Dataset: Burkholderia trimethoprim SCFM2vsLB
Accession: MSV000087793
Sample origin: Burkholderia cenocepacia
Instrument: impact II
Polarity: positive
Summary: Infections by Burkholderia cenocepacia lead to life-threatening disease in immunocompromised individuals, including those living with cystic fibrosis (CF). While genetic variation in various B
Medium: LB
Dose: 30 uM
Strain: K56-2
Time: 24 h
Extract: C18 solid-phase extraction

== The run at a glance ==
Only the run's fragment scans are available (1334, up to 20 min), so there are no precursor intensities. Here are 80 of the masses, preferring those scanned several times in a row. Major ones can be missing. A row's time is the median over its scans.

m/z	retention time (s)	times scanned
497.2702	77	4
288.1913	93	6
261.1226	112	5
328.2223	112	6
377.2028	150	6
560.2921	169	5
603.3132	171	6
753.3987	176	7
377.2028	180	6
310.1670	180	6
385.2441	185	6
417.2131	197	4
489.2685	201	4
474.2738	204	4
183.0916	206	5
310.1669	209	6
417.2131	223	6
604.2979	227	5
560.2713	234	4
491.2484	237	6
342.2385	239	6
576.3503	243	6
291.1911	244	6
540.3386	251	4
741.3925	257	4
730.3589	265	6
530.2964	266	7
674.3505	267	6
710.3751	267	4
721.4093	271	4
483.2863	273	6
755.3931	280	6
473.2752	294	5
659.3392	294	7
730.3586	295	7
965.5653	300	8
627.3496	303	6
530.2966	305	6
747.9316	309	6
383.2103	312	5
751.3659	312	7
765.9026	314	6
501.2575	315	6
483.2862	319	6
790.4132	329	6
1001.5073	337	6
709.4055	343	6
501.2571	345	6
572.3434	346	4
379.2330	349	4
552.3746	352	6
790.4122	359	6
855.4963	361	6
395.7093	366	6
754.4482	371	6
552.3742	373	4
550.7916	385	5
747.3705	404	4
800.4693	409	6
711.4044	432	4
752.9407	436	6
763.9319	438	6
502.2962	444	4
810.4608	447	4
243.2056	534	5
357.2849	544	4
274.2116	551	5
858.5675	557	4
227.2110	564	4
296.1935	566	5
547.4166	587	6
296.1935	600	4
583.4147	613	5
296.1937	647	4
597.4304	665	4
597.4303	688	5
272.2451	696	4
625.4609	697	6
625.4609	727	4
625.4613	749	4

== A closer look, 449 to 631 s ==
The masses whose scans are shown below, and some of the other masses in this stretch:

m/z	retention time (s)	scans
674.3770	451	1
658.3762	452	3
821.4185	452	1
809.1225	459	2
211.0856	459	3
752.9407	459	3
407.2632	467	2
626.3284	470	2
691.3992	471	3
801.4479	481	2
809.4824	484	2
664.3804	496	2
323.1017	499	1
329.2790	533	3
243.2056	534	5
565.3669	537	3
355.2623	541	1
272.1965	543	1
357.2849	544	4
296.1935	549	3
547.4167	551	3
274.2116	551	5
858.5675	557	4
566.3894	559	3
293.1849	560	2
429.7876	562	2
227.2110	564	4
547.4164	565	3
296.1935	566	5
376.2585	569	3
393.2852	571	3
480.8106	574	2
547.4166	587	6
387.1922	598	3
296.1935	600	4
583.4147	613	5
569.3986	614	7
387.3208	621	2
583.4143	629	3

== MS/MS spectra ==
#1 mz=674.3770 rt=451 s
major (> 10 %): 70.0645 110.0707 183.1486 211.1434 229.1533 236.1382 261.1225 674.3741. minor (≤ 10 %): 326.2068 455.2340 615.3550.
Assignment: Small ions: 110.0707 C5H8N3+, 70.0645 C4H8N+. Often a marker: 110.0707 (histidine immonium), 70.0645 (proline immonium); isomers are possible.

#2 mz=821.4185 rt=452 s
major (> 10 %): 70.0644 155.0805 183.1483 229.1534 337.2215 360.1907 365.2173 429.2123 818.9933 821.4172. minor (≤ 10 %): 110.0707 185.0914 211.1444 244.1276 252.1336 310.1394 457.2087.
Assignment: Tentative composition C41H57N8O10+. Confidence 0.61.
Peak assignments: 821.4172: C41H57N8O10+ (precursor) | 360.1907: C19H26N3O4+ | 337.2215: C16H33O7+ | 310.1394: C14H20N3O5+ | 252.1336: C12H18N3O3+ | 244.1276: C8H16N6O3+• | 211.1444: C11H19N2O2+ | 185.0914: C8H13N2O3+ | 183.1483: C10H19N2O+ | 155.0805: C7H11N2O2+ | 110.0707: C5H8N3+ | 70.0644: C4H8N+

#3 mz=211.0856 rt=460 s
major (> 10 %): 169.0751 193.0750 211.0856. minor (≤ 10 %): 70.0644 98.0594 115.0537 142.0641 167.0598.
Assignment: [M+H]+ of C13H10N2O: 1-acetyl beta carboline, CC(=O)c1nccc2c1[nH]c1ccccc12. Confidence 0.93. Class: Harmala alkaloids.
Possible structures for C13H10N2O [M+H]+ (probability): 0.93 1-acetyl beta carboline, CC(=O)c1nccc2c1[nH]c1ccccc12 | 0.07 something else
Peak assignments: 211.0856: C13H11N2O+ (precursor) | 193.0750: C13H9N2+ loss of H2O | 169.0751: C11H9N2+ loss of C2H2O | 167.0598: C11H7N2+ loss of C2H4O | 115.0537: C9H7+ loss of C4H4N2O

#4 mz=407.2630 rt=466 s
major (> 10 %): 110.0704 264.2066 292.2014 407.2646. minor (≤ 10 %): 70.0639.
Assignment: C21H35N4O4+; most likely C21H34N4O4 as [M+H]+. No structure assigned. Confidence 1.00. Class: Carboxylic acids and derivatives.
Possible structures for C21H34N4O4 [M+H]+ (probability): 0.22 CCCCCCCCCC(=O)NC(Cc1cnc[nH]1)C(=O)N1CCCC1C(=O)O (in silico) | 0.78 something else
Peak assignments: 407.2646: C21H35N4O4+ (precursor) | 292.2014: C16H26N3O2+ | 264.2066: C15H26N3O+ | 110.0704: C5H8N3+

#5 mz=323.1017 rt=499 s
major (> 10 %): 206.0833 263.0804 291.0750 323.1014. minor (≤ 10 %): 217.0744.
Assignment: C18H15N2O4+; most likely C18H14N2O4 as [M+H]+. No structure assigned. Confidence 0.99.
Peak assignments: 323.1014: C18H15N2O4+ (precursor) | 291.0750: C17H11N2O3+ loss of CH4O | 263.0804: C16H11N2O2+ loss of C2H4O2 | 206.0833: C14H10N2+•

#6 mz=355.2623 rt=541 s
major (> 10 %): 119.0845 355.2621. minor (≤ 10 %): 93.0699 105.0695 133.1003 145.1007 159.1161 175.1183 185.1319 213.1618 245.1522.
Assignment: Composition C24H35O2+; not identified further. Confidence 1.00. Class: Steroids and steroid derivatives.
Possible structures for C24H38O4 [M+H-2H2O]+ (probability): 0.18 Apocholic acid, CC(CCC(=O)O)C1CCC2=C3CCC4CC(O)CCC4(C)C3CC(O)C21C | 0.06 7alpha,12alpha-Dihydroxy-5beta-chol-3-en-24-oic Acid, CC(CCC(=O)O)C1CCC2C3C(O)CC4C=CCCC4(C)C3CC(O)C12C | 0.04 CC(CCC(=O)O)=C1CCC2C3C(O)CC4CC(O)CCC4(C)C3CCC12C | 0.72 something else
Peak assignments: 355.2621: C24H35O2+ (precursor) | 185.1319: C14H17+ | 159.1161: C12H15+ | 145.1007: C11H13+ | 133.1003: C10H13+ | 119.0845: C9H11+ | 105.0695: C8H9+ | 93.0699: C7H9+

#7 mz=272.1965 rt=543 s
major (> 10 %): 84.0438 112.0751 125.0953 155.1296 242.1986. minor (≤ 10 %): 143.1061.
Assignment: C13H26N3O3+; most likely C13H25N3O3 as [M+H]+. No structure assigned. Confidence 0.80.
Possible structures for C13H25N3O3 [M+H]+ (probability): 0.19 CCCCCC=CC(=O)NCC(C(C)C)[N+]([O-])=NO (in silico) | 0.81 something else
Peak assignments: 143.1061: C8H15O2+ | 125.0953: C8H13O+ | 112.0751: C6H10NO+ | 84.0438: C4H6NO+

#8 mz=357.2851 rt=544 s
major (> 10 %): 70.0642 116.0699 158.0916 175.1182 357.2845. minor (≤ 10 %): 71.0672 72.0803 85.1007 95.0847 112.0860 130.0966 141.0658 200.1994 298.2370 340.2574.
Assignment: Tentatively Arg-C12:0, CCCCCCCCCCCC(=O)NC(CCCNC(=N)N)C(=O)O or a related isomer (C18H36N4O3, [M+H]+). Confidence 0.68. Class: Carboxylic acids and derivatives.
Peak assignments: 357.2845: C18H37N4O3+ (precursor) | 298.2370: C17H32NO3+ loss of CH5N3 | 175.1182: C6H15N4O2+ | 158.0916: C6H12N3O2+ | 141.0658: C6H9N2O2+ | 130.0966: C5H12N3O+ | 116.0699: C5H10NO2+ | 112.0860: C5H10N3+ | 95.0847: C7H11+ | 85.1007: C6H13+ | 72.0803: C4H10N+ | 70.0642: C4H8N+

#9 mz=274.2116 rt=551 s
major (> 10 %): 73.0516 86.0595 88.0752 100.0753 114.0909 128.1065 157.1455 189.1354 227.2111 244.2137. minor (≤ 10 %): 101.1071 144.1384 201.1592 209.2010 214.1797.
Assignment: Neutral formula C13H27N3O3 ([M+H]+); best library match Fragin, SMILES CCCCCCCC(=O)NCC(C(C)C)[N+]([O-])=NO. Stereochemistry is not determined. (Organic nitrogen compounds > Organonitrogen compounds).
Peak assignments: 214.1797: C12H24NO2+ loss of CH4N2O | 201.1592: C10H21N2O2+ loss of C3H7NO | 144.1384: C8H18NO+ (*NC(=O)CCCCCCC) | 128.1065: C7H14NO+ | 114.0909: C6H12NO+ | 101.1071: C5H13N2+ | 100.0753: C5H10NO+ | 88.0752: C4H10NO+ | 86.0595: C4H8NO+

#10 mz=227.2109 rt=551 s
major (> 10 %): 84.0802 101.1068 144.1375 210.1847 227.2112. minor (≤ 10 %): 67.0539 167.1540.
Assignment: Composition C13H27N2O+; not identified further. Confidence 1.00.
Peak assignments: 227.2112: C13H27N2O+ (precursor) | 210.1847: C13H24NO+ loss of NH3 | 167.1540: C10H19N2+ loss of C3H8O | 144.1375: C8H18NO+ loss of C5H9N | 101.1068: C5H13N2+ | 84.0802: C5H10N+

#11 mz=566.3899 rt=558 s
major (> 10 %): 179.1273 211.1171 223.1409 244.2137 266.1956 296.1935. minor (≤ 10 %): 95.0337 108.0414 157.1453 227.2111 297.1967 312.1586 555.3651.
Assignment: Not annotated.

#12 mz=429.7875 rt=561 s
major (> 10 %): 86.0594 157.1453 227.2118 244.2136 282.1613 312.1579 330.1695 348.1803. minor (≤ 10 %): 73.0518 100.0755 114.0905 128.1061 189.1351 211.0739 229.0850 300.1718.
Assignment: Small ions: 100.0755 C5H10NO+, 86.0594 C4H8NO+.

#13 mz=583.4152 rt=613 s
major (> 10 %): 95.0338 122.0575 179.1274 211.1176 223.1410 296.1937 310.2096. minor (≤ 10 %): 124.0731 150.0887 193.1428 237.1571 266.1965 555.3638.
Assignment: Ranked ion formulas (unconfirmed): C28H59N2O10+, score 0.10.

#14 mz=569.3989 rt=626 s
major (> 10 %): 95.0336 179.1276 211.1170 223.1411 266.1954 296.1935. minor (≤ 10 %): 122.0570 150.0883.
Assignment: Tentative composition C26H54N6NaO6+. Confidence 0.76.
Peak assignments: 223.1411: C10H20N2NaO2+ | 179.1276: C8H19O4+ | 150.0883: C7H13NNaO+ | 122.0570: C5H9NNaO+

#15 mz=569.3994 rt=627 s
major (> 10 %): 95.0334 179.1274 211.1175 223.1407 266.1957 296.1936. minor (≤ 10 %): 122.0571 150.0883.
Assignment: Tentative composition C26H54N6NaO6+. Confidence 0.76.
Peak assignments: 211.1175: C8H19O6+ | 122.0571: C5H9NNaO+

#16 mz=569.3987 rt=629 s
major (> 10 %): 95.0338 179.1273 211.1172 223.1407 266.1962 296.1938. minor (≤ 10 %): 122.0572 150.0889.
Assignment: Tentative composition C26H54N6NaO6+. Confidence 0.76.
Peak assignments: 296.1938: C13H27N3NaO3+ | 122.0572: C5H9NNaO+ | 95.0338: C2H7O4+

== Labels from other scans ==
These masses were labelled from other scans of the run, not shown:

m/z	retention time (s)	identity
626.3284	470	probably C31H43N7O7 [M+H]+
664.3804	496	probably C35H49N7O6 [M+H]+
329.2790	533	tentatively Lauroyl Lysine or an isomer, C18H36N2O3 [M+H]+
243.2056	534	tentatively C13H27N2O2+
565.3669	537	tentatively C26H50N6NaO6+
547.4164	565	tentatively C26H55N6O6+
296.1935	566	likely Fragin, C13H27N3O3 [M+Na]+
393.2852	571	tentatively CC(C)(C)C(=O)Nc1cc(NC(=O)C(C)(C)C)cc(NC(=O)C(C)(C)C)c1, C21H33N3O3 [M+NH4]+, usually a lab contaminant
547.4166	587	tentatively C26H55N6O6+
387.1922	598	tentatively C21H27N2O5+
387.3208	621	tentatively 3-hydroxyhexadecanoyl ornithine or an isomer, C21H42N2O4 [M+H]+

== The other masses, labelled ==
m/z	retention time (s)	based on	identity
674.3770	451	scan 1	unassigned
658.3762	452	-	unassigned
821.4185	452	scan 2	tentatively C41H57N8O10+
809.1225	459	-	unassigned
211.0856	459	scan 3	1-acetyl beta carboline, C13H10N2O [M+H]+
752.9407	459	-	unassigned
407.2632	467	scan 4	probably C21H34N4O4 [M+H]+
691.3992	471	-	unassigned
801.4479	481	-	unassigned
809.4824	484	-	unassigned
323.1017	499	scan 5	probably C18H14N2O4 [M+H]+
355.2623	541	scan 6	C24H35O2+
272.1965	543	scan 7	probably C13H25N3O3 [M+H]+
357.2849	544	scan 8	tentatively Arg-C12:0 or an isomer, C18H36N4O3 [M+H]+
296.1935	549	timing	probably [M+Na]+ of the molecule that gives 274.2116 (putatively Fragin)
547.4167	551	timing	probably [2M+H]+ of the molecule that gives 274.2116 (putatively Fragin)
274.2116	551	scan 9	putatively Fragin, C13H27N3O3 [M+H]+
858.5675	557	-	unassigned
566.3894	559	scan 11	unassigned
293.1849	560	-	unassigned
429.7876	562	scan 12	unassigned
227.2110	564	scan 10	C13H27N2O+
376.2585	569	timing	probably [M+H]+ of the molecule that gives 393.2852 (C21H33N3O3), usually a lab contaminant
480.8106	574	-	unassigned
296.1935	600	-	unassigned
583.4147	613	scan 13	unassigned
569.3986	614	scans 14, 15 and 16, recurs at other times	tentatively C26H54N6NaO6+ (perhaps background, or a peak's tail)
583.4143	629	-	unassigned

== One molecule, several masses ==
- At 551 s, 3 masses probably come from one molecule, putatively Fragin (C13H27N3O3): 274.2116 [M+H]+, 296.1935 [M+Na]+ and 547.4167 [2M+H]+.
- At 571 s, 2 masses probably come from one molecule, tentatively CC(C)(C)C(=O)Nc1cc(NC(=O)C(C)(C)C)cc(NC(=O)C(C)(C)C)c1 (C21H33N3O3), usually a lab contaminant: 393.2852 [M+NH4]+ and 376.2585 [M+H]+.